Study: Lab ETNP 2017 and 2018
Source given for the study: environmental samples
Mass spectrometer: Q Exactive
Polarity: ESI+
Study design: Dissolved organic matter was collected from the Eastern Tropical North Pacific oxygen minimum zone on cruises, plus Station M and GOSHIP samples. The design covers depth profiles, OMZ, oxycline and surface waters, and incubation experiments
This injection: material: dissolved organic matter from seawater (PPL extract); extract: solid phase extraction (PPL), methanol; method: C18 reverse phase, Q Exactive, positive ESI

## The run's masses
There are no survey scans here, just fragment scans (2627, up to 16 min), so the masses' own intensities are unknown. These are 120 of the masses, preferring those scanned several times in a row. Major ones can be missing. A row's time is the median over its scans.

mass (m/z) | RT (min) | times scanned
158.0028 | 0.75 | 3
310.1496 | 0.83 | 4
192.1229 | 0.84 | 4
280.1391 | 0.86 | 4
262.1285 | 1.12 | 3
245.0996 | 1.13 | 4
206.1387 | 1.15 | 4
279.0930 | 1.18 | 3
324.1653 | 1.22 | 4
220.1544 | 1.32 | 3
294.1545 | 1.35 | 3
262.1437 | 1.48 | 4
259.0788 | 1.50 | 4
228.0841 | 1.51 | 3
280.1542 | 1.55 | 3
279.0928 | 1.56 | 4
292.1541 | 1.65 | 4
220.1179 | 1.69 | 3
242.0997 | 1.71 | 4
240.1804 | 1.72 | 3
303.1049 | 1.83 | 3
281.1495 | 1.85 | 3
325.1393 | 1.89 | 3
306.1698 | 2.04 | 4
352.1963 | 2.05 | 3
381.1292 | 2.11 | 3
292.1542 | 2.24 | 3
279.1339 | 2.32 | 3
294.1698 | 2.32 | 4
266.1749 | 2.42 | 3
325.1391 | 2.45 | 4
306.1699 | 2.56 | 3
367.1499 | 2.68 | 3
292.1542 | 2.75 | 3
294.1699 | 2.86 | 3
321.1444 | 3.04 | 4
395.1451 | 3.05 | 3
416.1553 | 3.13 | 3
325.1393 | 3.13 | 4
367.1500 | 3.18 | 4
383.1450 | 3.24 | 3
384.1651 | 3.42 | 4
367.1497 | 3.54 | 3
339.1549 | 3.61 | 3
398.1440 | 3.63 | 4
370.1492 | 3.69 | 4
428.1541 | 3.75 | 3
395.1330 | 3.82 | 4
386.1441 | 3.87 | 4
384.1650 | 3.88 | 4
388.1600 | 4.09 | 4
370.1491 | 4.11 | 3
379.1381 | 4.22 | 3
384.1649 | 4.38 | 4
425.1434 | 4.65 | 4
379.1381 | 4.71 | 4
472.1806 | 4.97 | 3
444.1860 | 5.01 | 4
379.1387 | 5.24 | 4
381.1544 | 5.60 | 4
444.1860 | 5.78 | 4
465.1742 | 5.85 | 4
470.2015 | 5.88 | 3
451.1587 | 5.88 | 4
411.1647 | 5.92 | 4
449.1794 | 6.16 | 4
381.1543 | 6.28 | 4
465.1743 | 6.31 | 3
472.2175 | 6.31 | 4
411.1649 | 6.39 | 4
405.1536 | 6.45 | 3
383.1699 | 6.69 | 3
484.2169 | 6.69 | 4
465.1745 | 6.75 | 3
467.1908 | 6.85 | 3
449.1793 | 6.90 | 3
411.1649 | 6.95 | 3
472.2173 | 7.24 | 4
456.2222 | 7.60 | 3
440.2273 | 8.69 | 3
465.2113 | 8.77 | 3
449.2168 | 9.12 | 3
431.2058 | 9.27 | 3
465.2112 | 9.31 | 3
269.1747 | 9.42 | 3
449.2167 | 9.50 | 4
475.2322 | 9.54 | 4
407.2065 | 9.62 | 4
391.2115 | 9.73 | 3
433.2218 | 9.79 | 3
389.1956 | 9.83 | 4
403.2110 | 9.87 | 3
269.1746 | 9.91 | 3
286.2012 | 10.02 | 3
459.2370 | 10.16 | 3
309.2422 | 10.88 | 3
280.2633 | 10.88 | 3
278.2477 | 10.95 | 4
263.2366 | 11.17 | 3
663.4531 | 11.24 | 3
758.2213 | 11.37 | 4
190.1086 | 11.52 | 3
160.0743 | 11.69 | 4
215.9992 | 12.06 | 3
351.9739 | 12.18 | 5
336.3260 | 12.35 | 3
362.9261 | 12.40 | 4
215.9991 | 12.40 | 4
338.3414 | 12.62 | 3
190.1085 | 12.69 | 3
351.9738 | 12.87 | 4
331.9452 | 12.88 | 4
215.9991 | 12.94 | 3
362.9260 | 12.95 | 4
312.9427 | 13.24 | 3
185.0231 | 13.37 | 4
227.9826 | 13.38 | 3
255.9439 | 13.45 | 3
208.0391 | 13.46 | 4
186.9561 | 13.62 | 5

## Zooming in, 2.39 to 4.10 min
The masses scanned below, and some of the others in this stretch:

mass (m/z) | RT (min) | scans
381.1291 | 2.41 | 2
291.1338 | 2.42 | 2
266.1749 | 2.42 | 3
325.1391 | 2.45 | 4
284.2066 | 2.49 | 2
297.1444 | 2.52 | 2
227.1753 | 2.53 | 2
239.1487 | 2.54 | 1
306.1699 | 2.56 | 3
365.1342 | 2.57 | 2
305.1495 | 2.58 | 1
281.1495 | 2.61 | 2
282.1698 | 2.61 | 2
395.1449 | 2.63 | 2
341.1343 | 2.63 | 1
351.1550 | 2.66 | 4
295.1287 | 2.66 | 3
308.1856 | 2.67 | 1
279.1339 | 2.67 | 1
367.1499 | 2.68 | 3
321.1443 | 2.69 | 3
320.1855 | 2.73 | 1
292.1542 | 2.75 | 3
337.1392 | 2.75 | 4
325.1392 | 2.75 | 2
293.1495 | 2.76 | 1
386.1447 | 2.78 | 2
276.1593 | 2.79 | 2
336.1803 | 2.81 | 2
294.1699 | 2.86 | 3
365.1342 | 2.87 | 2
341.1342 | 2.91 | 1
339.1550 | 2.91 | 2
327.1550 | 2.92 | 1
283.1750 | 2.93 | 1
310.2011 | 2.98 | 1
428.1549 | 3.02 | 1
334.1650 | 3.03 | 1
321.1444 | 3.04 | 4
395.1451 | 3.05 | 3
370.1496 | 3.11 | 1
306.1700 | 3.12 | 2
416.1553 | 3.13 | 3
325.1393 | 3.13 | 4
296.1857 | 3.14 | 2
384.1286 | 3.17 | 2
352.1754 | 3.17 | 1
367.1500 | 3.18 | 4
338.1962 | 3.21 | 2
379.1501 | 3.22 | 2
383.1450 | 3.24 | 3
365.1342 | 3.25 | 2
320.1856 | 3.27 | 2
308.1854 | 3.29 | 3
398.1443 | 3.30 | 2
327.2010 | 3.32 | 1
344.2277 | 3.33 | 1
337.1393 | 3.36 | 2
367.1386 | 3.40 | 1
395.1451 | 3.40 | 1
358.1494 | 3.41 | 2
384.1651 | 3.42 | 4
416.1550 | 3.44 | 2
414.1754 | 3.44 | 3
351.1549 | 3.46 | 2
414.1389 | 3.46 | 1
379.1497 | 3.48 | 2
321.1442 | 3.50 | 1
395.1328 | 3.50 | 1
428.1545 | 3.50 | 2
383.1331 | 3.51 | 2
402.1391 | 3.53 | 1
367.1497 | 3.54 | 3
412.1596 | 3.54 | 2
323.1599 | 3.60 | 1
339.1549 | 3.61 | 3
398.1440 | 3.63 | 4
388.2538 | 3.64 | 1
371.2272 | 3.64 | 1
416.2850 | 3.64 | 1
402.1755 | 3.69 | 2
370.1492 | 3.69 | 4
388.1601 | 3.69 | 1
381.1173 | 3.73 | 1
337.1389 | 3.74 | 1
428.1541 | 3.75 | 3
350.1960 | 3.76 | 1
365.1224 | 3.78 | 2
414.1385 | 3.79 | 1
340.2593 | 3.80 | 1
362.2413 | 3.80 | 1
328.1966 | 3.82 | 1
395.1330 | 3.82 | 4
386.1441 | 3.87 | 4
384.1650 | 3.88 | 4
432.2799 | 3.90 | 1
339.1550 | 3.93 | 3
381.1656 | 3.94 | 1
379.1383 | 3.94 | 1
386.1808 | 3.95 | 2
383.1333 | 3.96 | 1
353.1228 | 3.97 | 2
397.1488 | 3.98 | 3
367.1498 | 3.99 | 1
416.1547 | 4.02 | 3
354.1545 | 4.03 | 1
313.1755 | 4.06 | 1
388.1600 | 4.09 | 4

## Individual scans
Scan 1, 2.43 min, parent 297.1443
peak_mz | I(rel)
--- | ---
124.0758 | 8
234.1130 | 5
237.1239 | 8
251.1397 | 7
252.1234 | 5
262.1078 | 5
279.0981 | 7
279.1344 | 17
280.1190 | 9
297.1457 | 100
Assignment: Composition C14H21N2O5+; not identified further.
Peak formulas, by exact mass: m/z 297.1457 C14H21N2O5+ precursor | m/z 279.1344 C14H19N2O4+ (H2O lost) | m/z 262.1078 C14H16NO4+ (H2O + NH3 lost) | m/z 252.1234 C13H18NO4+ (CH3NO lost) | m/z 251.1397 C13H19N2O3+ (CH2O2 lost) | m/z 237.1239 C12H17N2O3+ (C2H4O2 lost) | m/z 234.1130 C13H16NO3+ (CH5NO2 lost) | m/z 124.0758 C7H10NO+

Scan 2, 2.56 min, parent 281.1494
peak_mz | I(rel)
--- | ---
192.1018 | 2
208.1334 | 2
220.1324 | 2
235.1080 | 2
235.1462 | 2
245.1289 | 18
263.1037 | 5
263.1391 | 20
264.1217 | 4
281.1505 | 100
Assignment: Composition C14H21N2O4+; not identified further.
Peak formulas, by exact mass: m/z 281.1505 C14H21N2O4+ precursor | m/z 263.1391 C14H19N2O3+ (H2O lost) | m/z 245.1289 C14H17N2O2+ (2 H2O lost) | m/z 235.1080 C12H15N2O3+ (C2H6O lost) | m/z 220.1324 C13H18NO2+ (CH3NO2 lost) | m/z 208.1334 C12H18NO2+ (C2H3NO2 lost) | m/z 192.1018 C11H14NO2+ (C3H7NO2 lost)

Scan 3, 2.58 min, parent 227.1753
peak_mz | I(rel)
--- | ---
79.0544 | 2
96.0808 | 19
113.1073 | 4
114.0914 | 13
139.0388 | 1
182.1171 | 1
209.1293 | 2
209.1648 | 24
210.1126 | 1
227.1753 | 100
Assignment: Composition C12H23N2O2+; not identified further.
Peak formulas, by exact mass: m/z 227.1753 C12H23N2O2+ precursor | m/z 209.1648 C12H21N2O+ (H2O lost) | m/z 182.1171 C10H16NO2+ (C2H7N lost) | m/z 114.0914 C6H12NO+ | m/z 113.1073 C6H13N2+ | m/z 96.0808 C6H10N+ | m/z 79.0544 C6H7+

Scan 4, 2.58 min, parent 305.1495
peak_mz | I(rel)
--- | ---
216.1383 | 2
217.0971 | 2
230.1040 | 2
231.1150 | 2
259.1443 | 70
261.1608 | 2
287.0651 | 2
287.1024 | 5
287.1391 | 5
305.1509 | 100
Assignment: Composition C16H21N2O4+; not identified further.
Peak formulas, by exact mass: m/z 305.1509 C16H21N2O4+ precursor | m/z 287.1391 C16H19N2O3+ (H2O lost) | m/z 259.1443 C15H19N2O2+ (CH2O2 lost)

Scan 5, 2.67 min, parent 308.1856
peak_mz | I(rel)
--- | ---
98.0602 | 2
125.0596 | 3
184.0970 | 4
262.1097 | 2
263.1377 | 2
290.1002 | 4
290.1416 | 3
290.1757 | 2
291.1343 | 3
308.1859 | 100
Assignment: Ion formula probably C17H26NO4+. A better scan would help confirm this.
Peak formulas, by exact mass: m/z 308.1859 C17H26NO4+ precursor | m/z 290.1757 C17H24NO3+ (H2O lost) | m/z 184.0970 C9H14NO3+ | m/z 125.0596 C7H9O2+ | m/z 98.0602 C5H8NO+

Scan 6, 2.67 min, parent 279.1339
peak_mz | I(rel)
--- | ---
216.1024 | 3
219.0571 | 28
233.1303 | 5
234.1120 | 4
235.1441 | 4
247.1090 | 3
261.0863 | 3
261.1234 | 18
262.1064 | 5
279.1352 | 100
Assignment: Composition C14H19N2O4+; not identified further. A better scan would help confirm this.

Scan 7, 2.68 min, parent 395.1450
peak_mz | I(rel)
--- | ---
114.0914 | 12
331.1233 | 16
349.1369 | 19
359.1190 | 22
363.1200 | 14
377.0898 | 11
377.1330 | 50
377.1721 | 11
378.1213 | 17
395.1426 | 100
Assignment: Ion formula probably C18H23N2O8+. A better scan would help confirm this.

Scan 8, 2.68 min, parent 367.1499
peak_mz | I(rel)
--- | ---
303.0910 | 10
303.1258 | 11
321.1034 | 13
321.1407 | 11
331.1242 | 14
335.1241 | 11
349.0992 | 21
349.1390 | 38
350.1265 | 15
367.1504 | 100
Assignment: Composition C17H23N2O7+; not identified further. A better scan would help confirm this.

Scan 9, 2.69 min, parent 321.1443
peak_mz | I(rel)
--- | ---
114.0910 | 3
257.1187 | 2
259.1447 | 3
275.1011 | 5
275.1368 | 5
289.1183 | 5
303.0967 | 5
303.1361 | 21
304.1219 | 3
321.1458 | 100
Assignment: Composition C16H21N2O5+; not identified further. A better scan would help confirm this.

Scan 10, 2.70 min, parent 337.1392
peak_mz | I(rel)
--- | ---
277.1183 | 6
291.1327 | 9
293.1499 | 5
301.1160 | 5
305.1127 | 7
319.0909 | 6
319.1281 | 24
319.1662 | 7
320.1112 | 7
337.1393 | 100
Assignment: Ion formula probably C16H21N2O6+.
Peak formulas, by exact mass: m/z 337.1393 C16H21N2O6+ precursor | m/z 319.1281 C16H19N2O5+ (H2O lost) | m/z 305.1127 C15H17N2O5+ (CH4O lost) | m/z 293.1499 C15H21N2O4+ (CO2 lost) | m/z 277.1183 C14H17N2O4+ (C2H4O2 lost)

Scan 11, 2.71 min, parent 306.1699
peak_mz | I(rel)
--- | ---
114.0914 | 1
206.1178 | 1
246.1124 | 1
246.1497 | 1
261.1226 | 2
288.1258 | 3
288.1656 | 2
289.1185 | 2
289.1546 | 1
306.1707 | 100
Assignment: Ion formula probably C17H24NO4+.

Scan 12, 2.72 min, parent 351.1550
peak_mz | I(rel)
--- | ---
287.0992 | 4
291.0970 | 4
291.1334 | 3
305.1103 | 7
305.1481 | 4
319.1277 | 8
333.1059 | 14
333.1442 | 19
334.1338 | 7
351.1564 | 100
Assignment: Ion formula probably C17H23N2O6+.
Peak formulas, by exact mass: m/z 351.1564 C17H23N2O6+ precursor | m/z 333.1442 C17H21N2O5+ (H2O lost) | m/z 291.1334 C15H19N2O4+ (C2H4O2 lost) | m/z 291.0970 C14H15N2O5+ (C3H8O lost)

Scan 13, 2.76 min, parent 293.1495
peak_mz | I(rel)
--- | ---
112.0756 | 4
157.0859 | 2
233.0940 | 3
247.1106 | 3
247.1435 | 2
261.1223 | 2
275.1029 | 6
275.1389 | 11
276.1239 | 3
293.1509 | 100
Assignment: Composition C15H21N2O4+; not identified further. May be an in-source fragment.
Peak formulas, by exact mass: m/z 293.1509 C15H21N2O4+ precursor | m/z 276.1239 C15H18NO4+ (NH3 lost) | m/z 275.1389 C15H19N2O3+ (H2O lost) | m/z 247.1435 C14H19N2O2+ (CH2O2 lost) | m/z 157.0859 C8H13O3+ | m/z 112.0756 C6H10NO+

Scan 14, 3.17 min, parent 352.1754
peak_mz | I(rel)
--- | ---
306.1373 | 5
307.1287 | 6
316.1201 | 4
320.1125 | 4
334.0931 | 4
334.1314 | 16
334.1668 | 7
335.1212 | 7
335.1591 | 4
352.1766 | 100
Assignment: Ion formula probably C18H26NO6+. Another ion of the same compound would help confirm this.

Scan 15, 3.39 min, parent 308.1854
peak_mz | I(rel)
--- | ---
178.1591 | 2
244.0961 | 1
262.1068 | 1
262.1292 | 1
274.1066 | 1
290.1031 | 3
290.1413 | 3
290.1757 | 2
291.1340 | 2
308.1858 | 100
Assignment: Composition C17H26NO4+; not identified further. A better scan would help confirm this.

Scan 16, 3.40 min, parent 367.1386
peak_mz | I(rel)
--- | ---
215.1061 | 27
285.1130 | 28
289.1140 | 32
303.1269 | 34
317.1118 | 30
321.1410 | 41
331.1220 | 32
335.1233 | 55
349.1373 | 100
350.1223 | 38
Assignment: Unknown.

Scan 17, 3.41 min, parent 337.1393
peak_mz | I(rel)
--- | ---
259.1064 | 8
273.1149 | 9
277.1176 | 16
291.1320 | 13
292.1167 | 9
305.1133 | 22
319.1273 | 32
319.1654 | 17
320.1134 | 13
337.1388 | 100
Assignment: Composition C16H21N2O6+; not identified further.
Peak formulas, by exact mass: m/z 337.1388 C16H21N2O6+ precursor | m/z 320.1134 C16H18NO6+ (NH3 lost) | m/z 305.1133 C15H17N2O5+ (CH4O lost) | m/z 277.1176 C14H17N2O4+ (C2H4O2 lost)

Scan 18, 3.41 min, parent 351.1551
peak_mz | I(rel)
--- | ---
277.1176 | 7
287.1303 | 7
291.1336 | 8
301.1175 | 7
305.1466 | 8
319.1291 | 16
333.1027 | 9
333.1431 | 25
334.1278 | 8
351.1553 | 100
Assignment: Ion formula probably C17H23N2O6+.
Peak formulas, by exact mass: m/z 351.1553 C17H23N2O6+ precursor | m/z 334.1278 C17H20NO6+ (NH3 lost) | m/z 319.1291 C16H19N2O5+ (CH4O lost) | m/z 301.1175 C16H17N2O4+ | m/z 291.1336 C15H19N2O4+ (C2H4O2 lost) | m/z 277.1176 C14H17N2O4+ (C3H6O2 lost)

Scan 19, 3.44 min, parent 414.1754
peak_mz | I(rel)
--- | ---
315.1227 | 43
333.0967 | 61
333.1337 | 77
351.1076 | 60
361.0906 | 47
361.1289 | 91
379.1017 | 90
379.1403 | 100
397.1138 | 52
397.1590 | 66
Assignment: Composition C19H28NO9+; not identified further.

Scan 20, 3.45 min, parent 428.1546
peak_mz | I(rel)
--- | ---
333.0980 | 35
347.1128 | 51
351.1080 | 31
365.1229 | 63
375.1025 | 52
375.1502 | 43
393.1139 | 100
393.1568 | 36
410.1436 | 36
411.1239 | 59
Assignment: Composition C19H26NO10+; not identified further.
Peak formulas, by exact mass: m/z 410.1436 C19H24NO9+ (H2O lost) | m/z 365.1229 C18H21O8+ (CH5NO2 lost) | m/z 351.1080 C17H19O8+ (C2H7NO2 lost) | m/z 347.1128 C18H19O7+ | m/z 333.0980 C17H17O7+

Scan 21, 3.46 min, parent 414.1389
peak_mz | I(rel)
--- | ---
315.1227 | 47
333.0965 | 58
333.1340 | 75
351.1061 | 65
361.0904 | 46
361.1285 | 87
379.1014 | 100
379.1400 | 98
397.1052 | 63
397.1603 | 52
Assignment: Composition C18H24NO10+; not identified further.

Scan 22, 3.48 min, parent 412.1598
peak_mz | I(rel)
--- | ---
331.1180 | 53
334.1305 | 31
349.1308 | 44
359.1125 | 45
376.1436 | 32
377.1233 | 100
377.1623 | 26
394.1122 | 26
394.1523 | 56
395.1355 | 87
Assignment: Composition C19H26NO9+; not identified further.

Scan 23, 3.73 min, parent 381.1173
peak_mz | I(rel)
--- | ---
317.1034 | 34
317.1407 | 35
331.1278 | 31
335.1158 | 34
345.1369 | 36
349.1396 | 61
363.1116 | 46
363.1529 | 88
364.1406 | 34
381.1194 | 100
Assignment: Ion formula probably C18H21O9+. A better scan would help confirm this.

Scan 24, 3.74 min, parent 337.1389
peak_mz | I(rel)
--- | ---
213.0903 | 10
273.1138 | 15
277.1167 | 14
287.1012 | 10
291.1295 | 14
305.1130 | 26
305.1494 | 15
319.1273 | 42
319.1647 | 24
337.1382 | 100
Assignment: Ion formula probably C16H21N2O6+.

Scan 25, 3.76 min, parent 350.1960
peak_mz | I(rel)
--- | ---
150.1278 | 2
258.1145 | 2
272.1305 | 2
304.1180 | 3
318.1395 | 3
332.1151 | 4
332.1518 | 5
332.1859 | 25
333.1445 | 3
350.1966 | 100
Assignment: Mass differences fit H2O to 332.1859. Tentative formulas, best first: C19H28NO5+, score 0.53. If right, neutral C19H27NO5, [M+H]+. If C19H28NO5+: fragments: 332.1859 C19H26NO4+, 150.1278 C10H16N+.

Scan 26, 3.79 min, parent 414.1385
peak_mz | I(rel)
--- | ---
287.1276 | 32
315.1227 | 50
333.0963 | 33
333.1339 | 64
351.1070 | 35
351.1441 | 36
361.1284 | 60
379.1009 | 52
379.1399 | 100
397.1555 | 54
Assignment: Composition C18H24NO10+; not identified further.
Peak formulas, by exact mass: m/z 351.1070 C17H19O8+ (CH5NO2 lost) | m/z 333.0963 C17H17O7+ | m/z 287.1276 C17H19O4+

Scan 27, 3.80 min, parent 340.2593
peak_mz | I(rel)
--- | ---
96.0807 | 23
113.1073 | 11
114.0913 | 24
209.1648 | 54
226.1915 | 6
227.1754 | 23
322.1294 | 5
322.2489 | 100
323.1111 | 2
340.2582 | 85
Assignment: [M+H]+ of C18H33N3O3; best candidate, uncertain: O=C1CCCCCNC(=O)CCCCCNC(=O)CCCCCN1. Likely class: Lactams.
Possible structures (probability): O=C1CCCCCNC(=O)CCCCCNC(=O)CCCCCN1 as [M+H]+: 69% | 6-[6-(6-aminohexanoylamino)hexanoylamino]hexanoic acid, NCCCCCC(=O)NCCCCCC(=O)NCCCCCC(=O)O as [M+H-H2O]+: 3% | other: 28%
Peak formulas, by exact mass: m/z 340.2582 C18H34N3O3+ precursor | m/z 322.2489 C18H32N3O2+ (H2O lost) | m/z 227.1754 C12H23N2O2+ | m/z 226.1915 C12H24N3O+ | m/z 209.1648 C12H21N2O+ | m/z 114.0913 C6H12NO+ | m/z 113.1073 C6H13N2+ | m/z 96.0807 C6H10N+

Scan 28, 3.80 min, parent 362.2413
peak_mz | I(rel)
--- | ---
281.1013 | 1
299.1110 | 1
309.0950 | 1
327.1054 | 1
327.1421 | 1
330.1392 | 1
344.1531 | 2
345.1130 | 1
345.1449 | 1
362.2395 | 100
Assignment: Appears at about the same time as scan 27, and the two masses fit one molecule, C18H33N3O3, as [M+H]+ there and [M+Na]+ here. That would make the ion C18H33N3NaO3+.

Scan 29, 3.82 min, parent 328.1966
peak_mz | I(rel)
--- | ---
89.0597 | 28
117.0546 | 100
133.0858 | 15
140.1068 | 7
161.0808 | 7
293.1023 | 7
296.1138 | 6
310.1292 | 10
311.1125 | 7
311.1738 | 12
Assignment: [M+NH4]+ of C13H26O8; a weak lead is COC(=O)COCCOCCOCCOCCOCCO or something close to it.
Possible structures for C13H26O8 [M+NH4]+ (probability): COC(=O)COCCOCCOCCOCCOCCO: 24% | other: 76%
Peak formulas, by exact mass: m/z 161.0808 C7H13O4+ | m/z 133.0858 C6H13O3+ | m/z 117.0546 C5H9O3+ | m/z 89.0597 C4H9O2+

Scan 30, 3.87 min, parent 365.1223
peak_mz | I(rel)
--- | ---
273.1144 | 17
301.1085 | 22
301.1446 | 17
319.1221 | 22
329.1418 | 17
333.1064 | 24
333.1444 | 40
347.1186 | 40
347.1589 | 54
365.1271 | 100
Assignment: Reads as calcium adduct ion (CaC16H25N2O3S+).

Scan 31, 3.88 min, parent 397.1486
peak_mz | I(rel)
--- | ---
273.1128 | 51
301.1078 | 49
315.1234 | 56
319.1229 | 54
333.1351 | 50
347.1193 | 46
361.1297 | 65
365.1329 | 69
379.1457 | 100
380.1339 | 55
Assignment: No confident match or formula.

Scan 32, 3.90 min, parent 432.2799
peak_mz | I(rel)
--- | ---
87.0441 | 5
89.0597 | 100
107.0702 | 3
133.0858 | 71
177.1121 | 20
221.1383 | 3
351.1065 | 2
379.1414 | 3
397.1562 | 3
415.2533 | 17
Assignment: [M+NH4]+ of C18H38O10, probably Nonaethylene glycol, OCCOCCOCCOCCOCCOCCOCCOCCOCCO.
Possible structures for C18H38O10 [M+NH4]+ (probability): Nonaethylene glycol, OCCOCCOCCOCCOCCOCCOCCOCCOCCO: 87% | other: 13%
Peak formulas, by exact mass: m/z 415.2533 C18H39O10+ (NH3 lost) | m/z 177.1121 C8H17O4+ (*CCOCCOCCOCCO) | m/z 133.0858 C6H13O3+ (*CCOCCOCCO) | m/z 89.0597 C4H9O2+ (*CCOCCO) | m/z 87.0441 C4H7O2+

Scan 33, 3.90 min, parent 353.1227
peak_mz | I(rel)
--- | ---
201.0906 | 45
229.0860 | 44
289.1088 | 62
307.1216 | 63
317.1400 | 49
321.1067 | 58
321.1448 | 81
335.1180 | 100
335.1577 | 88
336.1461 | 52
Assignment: Ion formula probably C17H21O8+.

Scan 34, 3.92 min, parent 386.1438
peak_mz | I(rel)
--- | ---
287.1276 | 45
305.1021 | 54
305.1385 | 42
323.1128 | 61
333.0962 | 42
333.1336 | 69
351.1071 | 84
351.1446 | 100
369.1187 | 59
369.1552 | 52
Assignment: Composition C17H24NO9+; not identified further.
Peak formulas, by exact mass: m/z 369.1187 C17H21O9+ (NH3 lost) | m/z 351.1071 C17H19O8+ (H2O + NH3 lost) | m/z 333.0962 C17H17O7+ (2 H2O + NH3 lost) | m/z 323.1128 C16H19O7+ (CH5NO2 lost) | m/z 305.1021 C16H17O6+

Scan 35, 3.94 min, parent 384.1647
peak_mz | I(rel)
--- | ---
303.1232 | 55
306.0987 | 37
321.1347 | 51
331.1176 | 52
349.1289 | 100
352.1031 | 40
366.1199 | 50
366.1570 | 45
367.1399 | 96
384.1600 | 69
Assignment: Mass differences fit H2O + NH3 to 349.1289. Tentative formulas, best first: C18H26NO8+, score 0.87. If C18H26NO8+: peaks explained: 367.1399 C18H23O8+, 349.1289 C18H21O7+, 331.1176 C18H19O6+, 303.1232 C17H19O5+.

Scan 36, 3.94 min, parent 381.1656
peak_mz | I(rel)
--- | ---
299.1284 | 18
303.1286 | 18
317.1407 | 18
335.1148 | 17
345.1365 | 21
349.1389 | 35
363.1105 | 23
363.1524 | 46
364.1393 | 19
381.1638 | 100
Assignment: Composition C18H25N2O7+; not identified further. A better scan would help confirm this.

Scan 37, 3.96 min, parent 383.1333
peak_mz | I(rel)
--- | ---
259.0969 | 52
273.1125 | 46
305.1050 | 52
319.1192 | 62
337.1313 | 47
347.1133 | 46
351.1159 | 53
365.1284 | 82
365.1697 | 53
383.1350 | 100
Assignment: Ion C18H23O9+, likely [M+H]+ of C18H22O9; structure open. A better scan would help confirm this.
Peak formulas, by exact mass: m/z 383.1350 C18H23O9+ precursor | m/z 347.1133 C18H19O7+ (2 H2O lost) | m/z 273.1125 C16H17O4+ | m/z 259.0969 C15H15O4+

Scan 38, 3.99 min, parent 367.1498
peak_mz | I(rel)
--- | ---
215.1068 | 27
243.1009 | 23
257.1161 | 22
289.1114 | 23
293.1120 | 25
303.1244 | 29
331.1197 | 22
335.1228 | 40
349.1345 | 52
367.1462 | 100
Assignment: Mass differences fit CH4O to 335.1228.

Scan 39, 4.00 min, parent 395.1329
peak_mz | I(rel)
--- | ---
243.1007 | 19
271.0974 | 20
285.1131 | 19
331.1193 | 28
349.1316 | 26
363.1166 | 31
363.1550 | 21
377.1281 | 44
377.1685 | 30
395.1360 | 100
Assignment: Ion C19H23O9+, likely [M+H]+ of C19H22O9; structure open.

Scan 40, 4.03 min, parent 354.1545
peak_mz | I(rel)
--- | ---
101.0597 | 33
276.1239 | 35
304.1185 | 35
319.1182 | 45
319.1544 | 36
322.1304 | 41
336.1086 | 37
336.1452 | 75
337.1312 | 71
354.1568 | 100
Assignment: Composition C17H24NO7+; not identified further.

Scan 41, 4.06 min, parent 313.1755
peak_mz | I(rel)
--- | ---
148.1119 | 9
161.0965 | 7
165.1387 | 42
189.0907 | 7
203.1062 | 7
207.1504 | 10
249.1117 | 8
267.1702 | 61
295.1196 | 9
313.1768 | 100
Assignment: Ion formula probably C15H25N2O5+.
Peak formulas, by exact mass: m/z 313.1768 C15H25N2O5+ precursor | m/z 267.1702 C14H23N2O3+ (CH2O2 lost) | m/z 249.1117 C14H17O4+ | m/z 203.1062 C13H15O2+ | m/z 189.0907 C12H13O2+ | m/z 165.1387 C10H17N2+ | m/z 161.0965 C11H13O+ | m/z 148.1119 C10H14N+

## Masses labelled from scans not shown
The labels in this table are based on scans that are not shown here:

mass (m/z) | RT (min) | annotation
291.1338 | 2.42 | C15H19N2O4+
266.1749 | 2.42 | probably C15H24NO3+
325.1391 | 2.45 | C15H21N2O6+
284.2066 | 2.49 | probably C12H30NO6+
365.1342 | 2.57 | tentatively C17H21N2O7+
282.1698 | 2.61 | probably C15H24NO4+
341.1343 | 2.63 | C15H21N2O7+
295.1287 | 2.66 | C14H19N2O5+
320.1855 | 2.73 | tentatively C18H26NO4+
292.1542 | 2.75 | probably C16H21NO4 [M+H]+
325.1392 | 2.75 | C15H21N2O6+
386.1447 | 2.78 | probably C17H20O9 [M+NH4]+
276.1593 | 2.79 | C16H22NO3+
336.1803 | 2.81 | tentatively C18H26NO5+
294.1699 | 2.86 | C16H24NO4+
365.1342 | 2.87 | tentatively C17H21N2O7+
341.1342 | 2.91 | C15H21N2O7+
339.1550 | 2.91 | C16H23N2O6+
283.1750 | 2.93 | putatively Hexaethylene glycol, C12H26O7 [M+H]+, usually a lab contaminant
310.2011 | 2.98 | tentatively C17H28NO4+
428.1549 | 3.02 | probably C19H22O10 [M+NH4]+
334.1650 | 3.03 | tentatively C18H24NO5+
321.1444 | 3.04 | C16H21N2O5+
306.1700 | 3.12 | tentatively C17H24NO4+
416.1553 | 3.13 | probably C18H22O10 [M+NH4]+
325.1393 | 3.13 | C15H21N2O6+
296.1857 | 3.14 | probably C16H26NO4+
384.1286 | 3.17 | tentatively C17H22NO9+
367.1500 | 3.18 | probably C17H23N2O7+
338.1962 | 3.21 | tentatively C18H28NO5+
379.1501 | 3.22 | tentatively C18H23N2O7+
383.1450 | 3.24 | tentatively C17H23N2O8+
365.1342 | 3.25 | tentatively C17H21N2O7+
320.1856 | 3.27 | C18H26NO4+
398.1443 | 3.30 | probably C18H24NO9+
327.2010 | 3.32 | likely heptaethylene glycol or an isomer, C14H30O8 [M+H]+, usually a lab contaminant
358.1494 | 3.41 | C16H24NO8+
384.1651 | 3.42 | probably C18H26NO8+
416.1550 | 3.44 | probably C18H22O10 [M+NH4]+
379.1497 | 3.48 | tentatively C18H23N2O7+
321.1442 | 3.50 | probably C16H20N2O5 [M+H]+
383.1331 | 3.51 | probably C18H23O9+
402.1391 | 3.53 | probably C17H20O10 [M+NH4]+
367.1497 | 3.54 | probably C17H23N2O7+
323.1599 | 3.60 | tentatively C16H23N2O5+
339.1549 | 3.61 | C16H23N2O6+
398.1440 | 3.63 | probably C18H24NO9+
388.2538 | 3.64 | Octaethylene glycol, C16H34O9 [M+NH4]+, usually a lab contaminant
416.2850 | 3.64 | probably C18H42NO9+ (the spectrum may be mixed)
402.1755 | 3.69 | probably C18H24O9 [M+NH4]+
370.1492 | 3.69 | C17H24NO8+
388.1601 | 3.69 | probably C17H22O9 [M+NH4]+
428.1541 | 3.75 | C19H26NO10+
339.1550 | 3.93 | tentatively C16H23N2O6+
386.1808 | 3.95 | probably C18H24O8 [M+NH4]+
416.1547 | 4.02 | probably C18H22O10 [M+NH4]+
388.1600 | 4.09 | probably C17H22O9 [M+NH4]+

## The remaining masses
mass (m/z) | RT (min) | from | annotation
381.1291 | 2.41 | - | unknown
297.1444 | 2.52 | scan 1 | C14H21N2O5+
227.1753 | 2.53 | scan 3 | C12H23N2O2+
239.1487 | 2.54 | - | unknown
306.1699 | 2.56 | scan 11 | tentatively C17H24NO4+
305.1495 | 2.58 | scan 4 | C16H21N2O4+
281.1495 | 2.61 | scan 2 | C14H21N2O4+
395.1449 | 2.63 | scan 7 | tentatively C18H23N2O8+
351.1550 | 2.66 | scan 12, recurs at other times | tentatively C17H23N2O6+ (perhaps background, or a peak's tail)
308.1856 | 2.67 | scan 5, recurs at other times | tentatively C17H26NO4+ (perhaps background, or a peak's tail)
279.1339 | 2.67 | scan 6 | probably C14H19N2O4+
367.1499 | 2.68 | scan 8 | probably C17H23N2O7+
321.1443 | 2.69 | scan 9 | probably C16H21N2O5+
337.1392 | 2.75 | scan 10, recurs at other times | tentatively C16H21N2O6+ (perhaps background, or a peak's tail)
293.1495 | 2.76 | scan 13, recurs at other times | C15H21N2O4+ (perhaps background, or a peak's tail)
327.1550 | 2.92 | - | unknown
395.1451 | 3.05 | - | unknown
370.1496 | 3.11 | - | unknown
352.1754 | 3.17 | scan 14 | tentatively C18H26NO6+
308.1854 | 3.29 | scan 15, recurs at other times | probably C17H26NO4+ (perhaps background, or a peak's tail)
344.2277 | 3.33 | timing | probably [M+NH4]+ of the molecule that gives 327.2010 (likely heptaethylene glycol or an isomer), usually a lab contaminant
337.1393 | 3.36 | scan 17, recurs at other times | C16H21N2O6+ (perhaps background, or a peak's tail)
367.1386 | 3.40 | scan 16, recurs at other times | unknown (perhaps background, or a peak's tail)
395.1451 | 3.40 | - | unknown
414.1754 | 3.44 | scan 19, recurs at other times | probably C19H28NO9+ (perhaps background, or a peak's tail)
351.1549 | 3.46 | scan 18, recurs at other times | tentatively C17H23N2O6+ (perhaps background, or a peak's tail)
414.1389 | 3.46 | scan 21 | probably C18H24NO10+
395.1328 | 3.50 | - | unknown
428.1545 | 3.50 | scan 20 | C19H26NO10+
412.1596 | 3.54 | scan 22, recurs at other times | probably C19H26NO9+ (perhaps background, or a peak's tail)
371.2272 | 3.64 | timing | probably [M+H]+ of the molecule that gives 388.2538 (Octaethylene glycol), usually a lab contaminant
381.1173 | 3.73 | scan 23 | tentatively C18H21O9+
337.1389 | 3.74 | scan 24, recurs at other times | tentatively C16H21N2O6+ (perhaps background, or a peak's tail)
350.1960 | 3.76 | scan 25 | unknown
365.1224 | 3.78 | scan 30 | probably a calcium adduct ion
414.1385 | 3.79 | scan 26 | C18H24NO10+
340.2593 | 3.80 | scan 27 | tentatively O=C1CCCCCNC(=O)CCCCCNC(=O)CCCCCN1, C18H33N3O3 [M+H]+, usually a lab contaminant
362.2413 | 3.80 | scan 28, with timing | probably [M+Na]+ of the molecule that gives 340.2593 (tentatively O=C1CCCCCNC(=O)CCCCCNC(=O)CCCCCN1), usually a lab contaminant
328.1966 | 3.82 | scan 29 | tentatively COC(=O)COCCOCCOCCOCCOCCO or an isomer, C13H26O8 [M+NH4]+, usually a lab contaminant
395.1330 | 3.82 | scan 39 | probably C19H22O9 [M+H]+
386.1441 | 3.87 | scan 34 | C17H24NO9+
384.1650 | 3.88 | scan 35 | unknown
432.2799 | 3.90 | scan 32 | likely Nonaethylene glycol, C18H38O10 [M+NH4]+, usually a lab contaminant
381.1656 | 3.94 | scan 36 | probably C18H25N2O7+
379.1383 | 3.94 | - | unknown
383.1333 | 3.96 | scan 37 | probably C18H22O9 [M+H]+
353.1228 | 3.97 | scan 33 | tentatively C17H21O8+
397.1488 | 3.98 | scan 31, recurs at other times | unknown (perhaps background, or a peak's tail)
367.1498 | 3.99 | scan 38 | unknown
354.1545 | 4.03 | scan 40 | probably C17H24NO7+
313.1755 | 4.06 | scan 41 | tentatively C15H25N2O5+

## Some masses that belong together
- At 3.32 min, 2 masses probably come from one molecule, likely heptaethylene glycol or an isomer (C14H30O8), usually a lab contaminant: 327.2010 [M+H]+ and 344.2277 [M+NH4]+.
- At 3.64 min, 2 masses probably come from one molecule, Octaethylene glycol (C16H34O9), usually a lab contaminant: 388.2538 [M+NH4]+ and 371.2272 [M+H]+.
- At 3.80 min, 2 masses probably come from one molecule, tentatively O=C1CCCCCNC(=O)CCCCCNC(=O)CCCCCN1 (C18H33N3O3), usually a lab contaminant: 340.2593 [M+H]+ and 362.2413 [M+Na]+.